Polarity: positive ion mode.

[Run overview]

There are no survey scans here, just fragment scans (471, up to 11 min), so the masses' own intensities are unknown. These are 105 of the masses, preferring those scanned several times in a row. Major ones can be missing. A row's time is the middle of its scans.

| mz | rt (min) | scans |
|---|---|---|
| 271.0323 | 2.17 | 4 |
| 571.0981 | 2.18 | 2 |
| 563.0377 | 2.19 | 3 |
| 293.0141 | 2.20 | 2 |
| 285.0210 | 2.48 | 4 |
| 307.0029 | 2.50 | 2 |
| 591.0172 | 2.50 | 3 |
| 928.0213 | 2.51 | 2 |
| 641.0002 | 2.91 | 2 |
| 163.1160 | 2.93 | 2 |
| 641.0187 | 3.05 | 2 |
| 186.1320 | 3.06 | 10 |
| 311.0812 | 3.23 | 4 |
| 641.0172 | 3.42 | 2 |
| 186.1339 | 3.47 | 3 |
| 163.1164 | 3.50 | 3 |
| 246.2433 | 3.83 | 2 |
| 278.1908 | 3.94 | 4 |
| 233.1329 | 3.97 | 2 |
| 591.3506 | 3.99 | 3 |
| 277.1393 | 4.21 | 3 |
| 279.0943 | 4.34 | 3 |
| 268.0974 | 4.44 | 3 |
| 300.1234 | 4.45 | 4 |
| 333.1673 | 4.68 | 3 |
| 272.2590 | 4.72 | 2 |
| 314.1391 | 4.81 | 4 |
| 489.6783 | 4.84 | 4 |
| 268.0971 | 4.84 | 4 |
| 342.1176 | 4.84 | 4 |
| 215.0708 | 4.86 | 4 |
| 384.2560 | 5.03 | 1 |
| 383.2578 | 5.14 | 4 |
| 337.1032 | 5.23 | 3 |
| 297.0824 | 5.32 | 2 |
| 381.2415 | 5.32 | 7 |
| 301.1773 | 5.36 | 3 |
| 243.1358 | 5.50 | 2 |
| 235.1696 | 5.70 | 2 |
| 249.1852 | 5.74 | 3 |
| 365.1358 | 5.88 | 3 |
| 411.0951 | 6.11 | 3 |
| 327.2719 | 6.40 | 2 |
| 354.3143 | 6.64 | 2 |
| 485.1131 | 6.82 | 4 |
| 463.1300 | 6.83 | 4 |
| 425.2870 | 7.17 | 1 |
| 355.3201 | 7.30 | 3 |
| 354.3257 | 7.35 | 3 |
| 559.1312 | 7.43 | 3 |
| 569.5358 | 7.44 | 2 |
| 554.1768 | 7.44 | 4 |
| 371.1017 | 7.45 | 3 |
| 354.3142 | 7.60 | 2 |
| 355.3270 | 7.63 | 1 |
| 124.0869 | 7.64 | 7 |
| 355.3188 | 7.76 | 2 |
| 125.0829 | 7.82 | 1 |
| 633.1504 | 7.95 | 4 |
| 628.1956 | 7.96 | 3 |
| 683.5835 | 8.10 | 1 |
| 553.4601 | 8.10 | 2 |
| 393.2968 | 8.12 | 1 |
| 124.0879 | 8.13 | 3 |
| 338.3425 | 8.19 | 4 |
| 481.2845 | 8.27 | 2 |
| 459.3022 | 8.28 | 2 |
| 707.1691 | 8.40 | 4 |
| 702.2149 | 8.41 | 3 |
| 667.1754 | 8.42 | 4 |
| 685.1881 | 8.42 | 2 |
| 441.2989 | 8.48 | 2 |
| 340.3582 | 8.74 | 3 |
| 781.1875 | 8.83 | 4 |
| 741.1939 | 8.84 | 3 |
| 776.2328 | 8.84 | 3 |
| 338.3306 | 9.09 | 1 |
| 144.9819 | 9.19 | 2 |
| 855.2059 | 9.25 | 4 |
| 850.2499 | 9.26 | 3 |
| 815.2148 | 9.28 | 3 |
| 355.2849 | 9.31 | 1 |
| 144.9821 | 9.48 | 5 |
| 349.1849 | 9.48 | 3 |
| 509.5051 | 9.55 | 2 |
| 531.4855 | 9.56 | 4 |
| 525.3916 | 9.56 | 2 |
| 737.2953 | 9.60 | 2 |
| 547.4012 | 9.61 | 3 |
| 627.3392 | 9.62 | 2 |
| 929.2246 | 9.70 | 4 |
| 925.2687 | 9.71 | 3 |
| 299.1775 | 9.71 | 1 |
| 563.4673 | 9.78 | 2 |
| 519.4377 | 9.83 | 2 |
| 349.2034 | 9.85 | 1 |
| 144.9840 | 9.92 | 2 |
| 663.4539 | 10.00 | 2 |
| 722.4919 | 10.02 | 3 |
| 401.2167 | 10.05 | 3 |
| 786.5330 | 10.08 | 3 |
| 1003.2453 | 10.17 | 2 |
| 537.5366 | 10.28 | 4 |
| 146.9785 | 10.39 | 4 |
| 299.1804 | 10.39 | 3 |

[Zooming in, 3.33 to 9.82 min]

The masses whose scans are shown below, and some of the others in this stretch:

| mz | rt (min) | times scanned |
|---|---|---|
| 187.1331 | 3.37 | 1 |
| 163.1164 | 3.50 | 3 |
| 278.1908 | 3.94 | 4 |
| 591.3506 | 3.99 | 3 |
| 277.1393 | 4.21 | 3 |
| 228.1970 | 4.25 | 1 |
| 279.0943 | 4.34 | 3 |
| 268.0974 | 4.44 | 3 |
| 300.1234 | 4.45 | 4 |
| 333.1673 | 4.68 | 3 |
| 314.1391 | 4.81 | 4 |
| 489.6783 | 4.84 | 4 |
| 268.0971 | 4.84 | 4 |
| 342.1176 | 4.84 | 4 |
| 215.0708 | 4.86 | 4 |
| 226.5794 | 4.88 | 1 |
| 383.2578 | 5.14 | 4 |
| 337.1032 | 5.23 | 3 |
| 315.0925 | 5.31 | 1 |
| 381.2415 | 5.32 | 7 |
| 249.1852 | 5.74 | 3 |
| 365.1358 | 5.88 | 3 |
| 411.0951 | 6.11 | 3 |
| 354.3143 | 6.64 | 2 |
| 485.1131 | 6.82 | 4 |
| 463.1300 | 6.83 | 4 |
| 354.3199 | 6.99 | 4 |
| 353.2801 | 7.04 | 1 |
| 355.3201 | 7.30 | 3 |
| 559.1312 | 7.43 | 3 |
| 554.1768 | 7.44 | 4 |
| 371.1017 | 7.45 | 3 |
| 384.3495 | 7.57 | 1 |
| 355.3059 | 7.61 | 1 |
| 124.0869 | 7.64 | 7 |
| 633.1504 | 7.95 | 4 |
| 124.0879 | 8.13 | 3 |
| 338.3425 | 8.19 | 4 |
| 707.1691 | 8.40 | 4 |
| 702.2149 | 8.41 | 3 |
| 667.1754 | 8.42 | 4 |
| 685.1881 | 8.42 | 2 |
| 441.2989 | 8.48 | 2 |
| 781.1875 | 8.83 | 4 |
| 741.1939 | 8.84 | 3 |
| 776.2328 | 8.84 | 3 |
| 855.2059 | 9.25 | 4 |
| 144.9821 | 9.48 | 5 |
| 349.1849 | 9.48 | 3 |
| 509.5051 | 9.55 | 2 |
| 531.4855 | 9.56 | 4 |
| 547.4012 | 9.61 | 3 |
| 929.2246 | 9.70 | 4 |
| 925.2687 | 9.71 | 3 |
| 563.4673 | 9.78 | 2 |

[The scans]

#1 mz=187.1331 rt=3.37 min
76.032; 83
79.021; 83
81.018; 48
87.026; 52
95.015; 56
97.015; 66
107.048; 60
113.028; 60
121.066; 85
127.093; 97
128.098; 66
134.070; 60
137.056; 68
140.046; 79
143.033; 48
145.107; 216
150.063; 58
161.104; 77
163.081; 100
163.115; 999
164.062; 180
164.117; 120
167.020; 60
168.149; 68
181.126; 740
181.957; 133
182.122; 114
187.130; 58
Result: Best ion formula, uncertain: C10H19O3+. Another ion of the same compound would help confirm this. Much of the strong signal is not assigned to this ion.

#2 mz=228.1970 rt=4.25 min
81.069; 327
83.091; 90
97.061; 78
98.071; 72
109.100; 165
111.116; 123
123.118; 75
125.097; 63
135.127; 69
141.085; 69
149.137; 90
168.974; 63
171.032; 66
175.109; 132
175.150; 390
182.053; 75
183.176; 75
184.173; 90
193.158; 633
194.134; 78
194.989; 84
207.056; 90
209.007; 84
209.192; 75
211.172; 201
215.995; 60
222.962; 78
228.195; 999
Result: Best ion formula, uncertain: C13H26NO2+. This spectrum alone may not be enough to confirm it.

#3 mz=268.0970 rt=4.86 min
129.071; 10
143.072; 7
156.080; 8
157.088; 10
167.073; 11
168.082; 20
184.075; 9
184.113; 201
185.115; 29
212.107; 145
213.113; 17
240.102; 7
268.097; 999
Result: Best ion formula, uncertain: C16H14NO3+. May be an in-source fragment.

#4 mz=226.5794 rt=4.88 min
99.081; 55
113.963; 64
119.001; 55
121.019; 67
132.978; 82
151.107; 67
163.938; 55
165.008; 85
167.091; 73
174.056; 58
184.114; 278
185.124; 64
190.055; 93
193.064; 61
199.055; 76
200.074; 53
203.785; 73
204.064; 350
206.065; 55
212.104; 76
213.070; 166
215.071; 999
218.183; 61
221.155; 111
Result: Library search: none. No confident formula.

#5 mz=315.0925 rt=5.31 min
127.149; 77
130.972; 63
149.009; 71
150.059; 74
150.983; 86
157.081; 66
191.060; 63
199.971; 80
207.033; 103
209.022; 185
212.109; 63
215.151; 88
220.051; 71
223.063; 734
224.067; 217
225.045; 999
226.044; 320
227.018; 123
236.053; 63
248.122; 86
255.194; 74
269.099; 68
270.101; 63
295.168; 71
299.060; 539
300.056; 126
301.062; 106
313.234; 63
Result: Likely siloxane background ion.

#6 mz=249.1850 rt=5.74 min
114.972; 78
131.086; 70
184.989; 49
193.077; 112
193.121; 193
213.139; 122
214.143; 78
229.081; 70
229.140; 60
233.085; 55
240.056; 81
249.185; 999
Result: Best ion formula, uncertain: C16H25O2+.

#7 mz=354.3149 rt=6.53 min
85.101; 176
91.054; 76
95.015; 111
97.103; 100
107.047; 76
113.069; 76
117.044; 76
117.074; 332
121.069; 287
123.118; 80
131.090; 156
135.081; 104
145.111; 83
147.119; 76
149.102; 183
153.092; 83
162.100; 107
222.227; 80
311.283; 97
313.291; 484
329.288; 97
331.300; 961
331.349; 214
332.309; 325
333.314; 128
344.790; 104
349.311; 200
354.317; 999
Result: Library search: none. No confident formula. Low-mass fragments fit 135.081 C9H11O+, 117.044 C7H5N2+, 91.054 C7H7+, 85.101 C6H13+.

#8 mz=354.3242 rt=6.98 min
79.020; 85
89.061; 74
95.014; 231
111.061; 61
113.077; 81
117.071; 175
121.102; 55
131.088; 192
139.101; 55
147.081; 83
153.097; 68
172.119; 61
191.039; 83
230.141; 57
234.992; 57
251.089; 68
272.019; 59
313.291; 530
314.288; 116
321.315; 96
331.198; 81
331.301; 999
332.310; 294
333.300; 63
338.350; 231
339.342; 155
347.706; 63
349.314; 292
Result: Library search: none. No confident formula. Low-mass fragments fit 121.102 C9H13+.

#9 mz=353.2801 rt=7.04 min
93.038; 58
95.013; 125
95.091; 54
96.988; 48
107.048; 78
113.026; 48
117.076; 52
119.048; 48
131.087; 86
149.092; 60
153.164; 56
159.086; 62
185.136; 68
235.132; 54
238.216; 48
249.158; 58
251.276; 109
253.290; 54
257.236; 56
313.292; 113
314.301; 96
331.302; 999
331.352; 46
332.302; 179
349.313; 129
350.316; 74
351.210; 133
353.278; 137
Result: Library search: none. No confident formula. Low-mass fragments fit 149.092 C5H13N2O3+, 95.013 C5H3O2+.

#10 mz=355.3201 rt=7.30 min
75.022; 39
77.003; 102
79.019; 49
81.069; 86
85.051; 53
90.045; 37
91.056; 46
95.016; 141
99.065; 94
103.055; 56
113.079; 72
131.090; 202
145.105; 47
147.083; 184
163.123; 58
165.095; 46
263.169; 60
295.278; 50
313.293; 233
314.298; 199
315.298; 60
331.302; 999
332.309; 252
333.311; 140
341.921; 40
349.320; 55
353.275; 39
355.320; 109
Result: Best ion formula, uncertain: C22H43O3+. A better scan would help confirm this. Much of the strong signal is not assigned to this ion.

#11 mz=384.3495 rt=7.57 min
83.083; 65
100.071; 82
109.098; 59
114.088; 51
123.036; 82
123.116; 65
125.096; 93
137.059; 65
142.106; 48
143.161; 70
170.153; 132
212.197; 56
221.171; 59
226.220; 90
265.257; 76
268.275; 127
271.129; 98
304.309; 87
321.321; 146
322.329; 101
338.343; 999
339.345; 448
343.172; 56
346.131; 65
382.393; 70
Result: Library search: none. No confident formula. Neutral losses: CH2O2 to 338.343. Low-mass fragments fit 125.096 C8H13O+, 123.116 C9H15+.

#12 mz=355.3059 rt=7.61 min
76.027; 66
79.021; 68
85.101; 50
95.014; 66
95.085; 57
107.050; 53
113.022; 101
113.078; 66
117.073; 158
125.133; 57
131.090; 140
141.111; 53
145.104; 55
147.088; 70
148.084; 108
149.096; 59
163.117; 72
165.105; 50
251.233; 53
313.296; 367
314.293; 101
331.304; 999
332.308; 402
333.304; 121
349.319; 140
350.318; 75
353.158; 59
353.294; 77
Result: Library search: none. No confident formula. Neutral losses: C2H2O to 313.296. Low-mass fragments fit 149.096 C10H13O+, 95.085 C7H11+, 85.101 C6H13+.

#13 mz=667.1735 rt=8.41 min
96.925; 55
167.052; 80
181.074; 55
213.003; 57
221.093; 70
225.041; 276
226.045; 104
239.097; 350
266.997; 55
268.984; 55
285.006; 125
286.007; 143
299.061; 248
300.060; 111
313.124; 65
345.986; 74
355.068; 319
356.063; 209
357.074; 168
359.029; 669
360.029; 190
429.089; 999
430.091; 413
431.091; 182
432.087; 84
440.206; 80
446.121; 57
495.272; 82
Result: Likely siloxane background ion.

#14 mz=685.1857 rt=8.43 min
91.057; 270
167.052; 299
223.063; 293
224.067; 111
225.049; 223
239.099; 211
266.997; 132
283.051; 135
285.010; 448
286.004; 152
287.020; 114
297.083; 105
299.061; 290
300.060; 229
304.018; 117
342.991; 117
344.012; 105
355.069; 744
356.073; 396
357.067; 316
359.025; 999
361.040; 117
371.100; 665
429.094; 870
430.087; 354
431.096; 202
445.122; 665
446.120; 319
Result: Likely siloxane background ion.

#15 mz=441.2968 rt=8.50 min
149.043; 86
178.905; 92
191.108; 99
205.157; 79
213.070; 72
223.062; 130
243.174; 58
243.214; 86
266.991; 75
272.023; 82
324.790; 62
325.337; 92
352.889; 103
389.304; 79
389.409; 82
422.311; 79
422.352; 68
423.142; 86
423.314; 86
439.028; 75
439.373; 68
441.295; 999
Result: Best ion formula, uncertain: C26H42NaO4+. Another ion of the same compound would help confirm this.

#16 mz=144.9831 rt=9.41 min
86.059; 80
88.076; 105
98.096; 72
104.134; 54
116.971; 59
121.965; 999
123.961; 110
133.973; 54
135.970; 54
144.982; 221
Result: Best ion formula, uncertain: C5H2N2NaS+. Much of the strong signal is not assigned to this ion.

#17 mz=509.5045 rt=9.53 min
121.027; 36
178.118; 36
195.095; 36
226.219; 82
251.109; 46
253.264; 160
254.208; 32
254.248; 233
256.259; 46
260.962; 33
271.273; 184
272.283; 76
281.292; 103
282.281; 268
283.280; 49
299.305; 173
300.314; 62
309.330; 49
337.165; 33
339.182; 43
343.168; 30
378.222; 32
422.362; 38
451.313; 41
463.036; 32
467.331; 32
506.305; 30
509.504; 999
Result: Best ion formula, uncertain: C32H65N2O2+.

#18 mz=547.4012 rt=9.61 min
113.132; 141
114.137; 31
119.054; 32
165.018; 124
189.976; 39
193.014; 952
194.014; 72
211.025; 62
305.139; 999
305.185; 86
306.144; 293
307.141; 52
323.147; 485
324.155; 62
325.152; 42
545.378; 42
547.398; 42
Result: Ion C33H55O6+, likely [M+H]+ of C33H54O6; structure open. A better scan would help confirm this.
Annotated peaks:
- 113.132 C8H17+
- 165.018 C8H5O4+
- 305.139 C17H21O5+
- 323.147 C17H23O6+
- 547.398 precursor
Chance of each structure for C33H54O6 [M+H]+:
- Tris(2-ethylhexyl)trimellitate, CCCCC(CC)COC(=O)c1ccc(C(=O)OCC(CC)CCCC)c(C(=O)OCC(CC)CCCC)c1: 19%
- trioctyl benzene-1,2,4-tricarboxylate, CCCCCCCCOC(=O)c1ccc(C(=O)OCCCCCCCC)c(C(=O)OCCCCCCCC)c1: 17%
- none of these: 64%

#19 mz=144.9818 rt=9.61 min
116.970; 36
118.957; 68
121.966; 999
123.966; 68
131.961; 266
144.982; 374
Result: Likely inorganic or metal-containing ion.

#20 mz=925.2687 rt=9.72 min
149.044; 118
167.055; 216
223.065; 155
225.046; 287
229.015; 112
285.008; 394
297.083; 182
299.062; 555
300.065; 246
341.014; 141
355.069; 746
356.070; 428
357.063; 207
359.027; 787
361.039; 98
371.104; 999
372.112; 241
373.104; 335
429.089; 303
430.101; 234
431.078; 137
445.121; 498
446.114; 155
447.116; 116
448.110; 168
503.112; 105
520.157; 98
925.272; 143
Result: Likely siloxane background ion.

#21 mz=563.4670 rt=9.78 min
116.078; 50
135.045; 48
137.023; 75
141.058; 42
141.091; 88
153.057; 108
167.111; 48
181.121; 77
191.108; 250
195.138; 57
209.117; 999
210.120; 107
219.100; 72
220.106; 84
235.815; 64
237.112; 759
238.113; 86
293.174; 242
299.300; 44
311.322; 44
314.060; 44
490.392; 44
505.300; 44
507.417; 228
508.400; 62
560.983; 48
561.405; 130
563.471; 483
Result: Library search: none. Candidate ion formulas, none certain: C35H63O5+ 0.68. If right, neutral C35H62O5, [M+H]+. If C35H63O5+: peaks explained: 293.174 C17H25O4+, 237.112 C13H17O4+, 209.117 C12H17O3+, 195.138 C12H19O2+, 141.091 C8H13O2+, 137.023 C7H5O3+, 135.045 C8H7O2+.

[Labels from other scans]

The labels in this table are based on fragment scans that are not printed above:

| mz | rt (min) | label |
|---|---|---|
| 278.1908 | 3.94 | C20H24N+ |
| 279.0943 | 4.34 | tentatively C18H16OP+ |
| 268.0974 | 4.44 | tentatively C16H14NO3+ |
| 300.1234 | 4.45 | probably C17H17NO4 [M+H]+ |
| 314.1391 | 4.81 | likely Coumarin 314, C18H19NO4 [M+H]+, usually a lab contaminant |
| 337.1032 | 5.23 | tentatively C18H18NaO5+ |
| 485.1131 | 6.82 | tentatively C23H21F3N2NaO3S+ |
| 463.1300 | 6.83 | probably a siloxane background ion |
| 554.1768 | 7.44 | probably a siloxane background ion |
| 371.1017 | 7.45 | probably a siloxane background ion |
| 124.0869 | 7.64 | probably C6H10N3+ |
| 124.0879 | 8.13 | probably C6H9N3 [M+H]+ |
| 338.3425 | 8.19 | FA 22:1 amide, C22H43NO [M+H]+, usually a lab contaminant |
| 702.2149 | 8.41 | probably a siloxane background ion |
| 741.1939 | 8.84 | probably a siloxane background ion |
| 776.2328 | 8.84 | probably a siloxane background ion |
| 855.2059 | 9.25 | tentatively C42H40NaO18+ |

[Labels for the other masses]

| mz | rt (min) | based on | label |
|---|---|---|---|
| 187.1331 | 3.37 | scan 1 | tentatively C10H19O3+ (the spectrum may be mixed) |
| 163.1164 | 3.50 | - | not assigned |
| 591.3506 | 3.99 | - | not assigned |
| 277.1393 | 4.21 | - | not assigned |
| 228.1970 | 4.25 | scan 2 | tentatively C13H26NO2+ |
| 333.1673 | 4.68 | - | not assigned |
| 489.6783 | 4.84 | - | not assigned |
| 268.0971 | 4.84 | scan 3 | tentatively C16H14NO3+ |
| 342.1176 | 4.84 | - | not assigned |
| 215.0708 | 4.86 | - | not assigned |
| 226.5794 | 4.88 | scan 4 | not assigned |
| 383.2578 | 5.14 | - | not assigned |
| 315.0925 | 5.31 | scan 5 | probably a siloxane background ion |
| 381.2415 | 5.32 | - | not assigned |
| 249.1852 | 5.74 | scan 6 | tentatively C16H25O2+ |
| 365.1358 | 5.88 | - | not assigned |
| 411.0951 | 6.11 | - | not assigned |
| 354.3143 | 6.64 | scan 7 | not assigned |
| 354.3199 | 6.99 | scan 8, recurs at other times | not assigned (perhaps background, or a peak's tail) |
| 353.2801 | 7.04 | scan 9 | not assigned |
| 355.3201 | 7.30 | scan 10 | tentatively C22H43O3+ (the spectrum may be mixed) |
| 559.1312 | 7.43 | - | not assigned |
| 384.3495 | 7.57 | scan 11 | not assigned |
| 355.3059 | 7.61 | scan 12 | not assigned |
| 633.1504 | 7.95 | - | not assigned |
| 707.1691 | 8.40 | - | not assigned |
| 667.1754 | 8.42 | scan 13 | probably a siloxane background ion |
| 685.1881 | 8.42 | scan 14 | probably a siloxane background ion |
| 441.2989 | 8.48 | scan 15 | tentatively C26H42NaO4+ |
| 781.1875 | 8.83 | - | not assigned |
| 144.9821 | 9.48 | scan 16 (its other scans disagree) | tentatively C5H2N2NaS+ (the spectrum may be mixed) |
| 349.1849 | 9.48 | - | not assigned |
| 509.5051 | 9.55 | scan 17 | tentatively C32H65N2O2+ |
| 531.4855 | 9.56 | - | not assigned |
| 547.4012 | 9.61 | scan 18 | probably C33H54O6 [M+H]+ |
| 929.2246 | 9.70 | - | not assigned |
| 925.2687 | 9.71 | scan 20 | probably a siloxane background ion |
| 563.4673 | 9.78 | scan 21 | not assigned |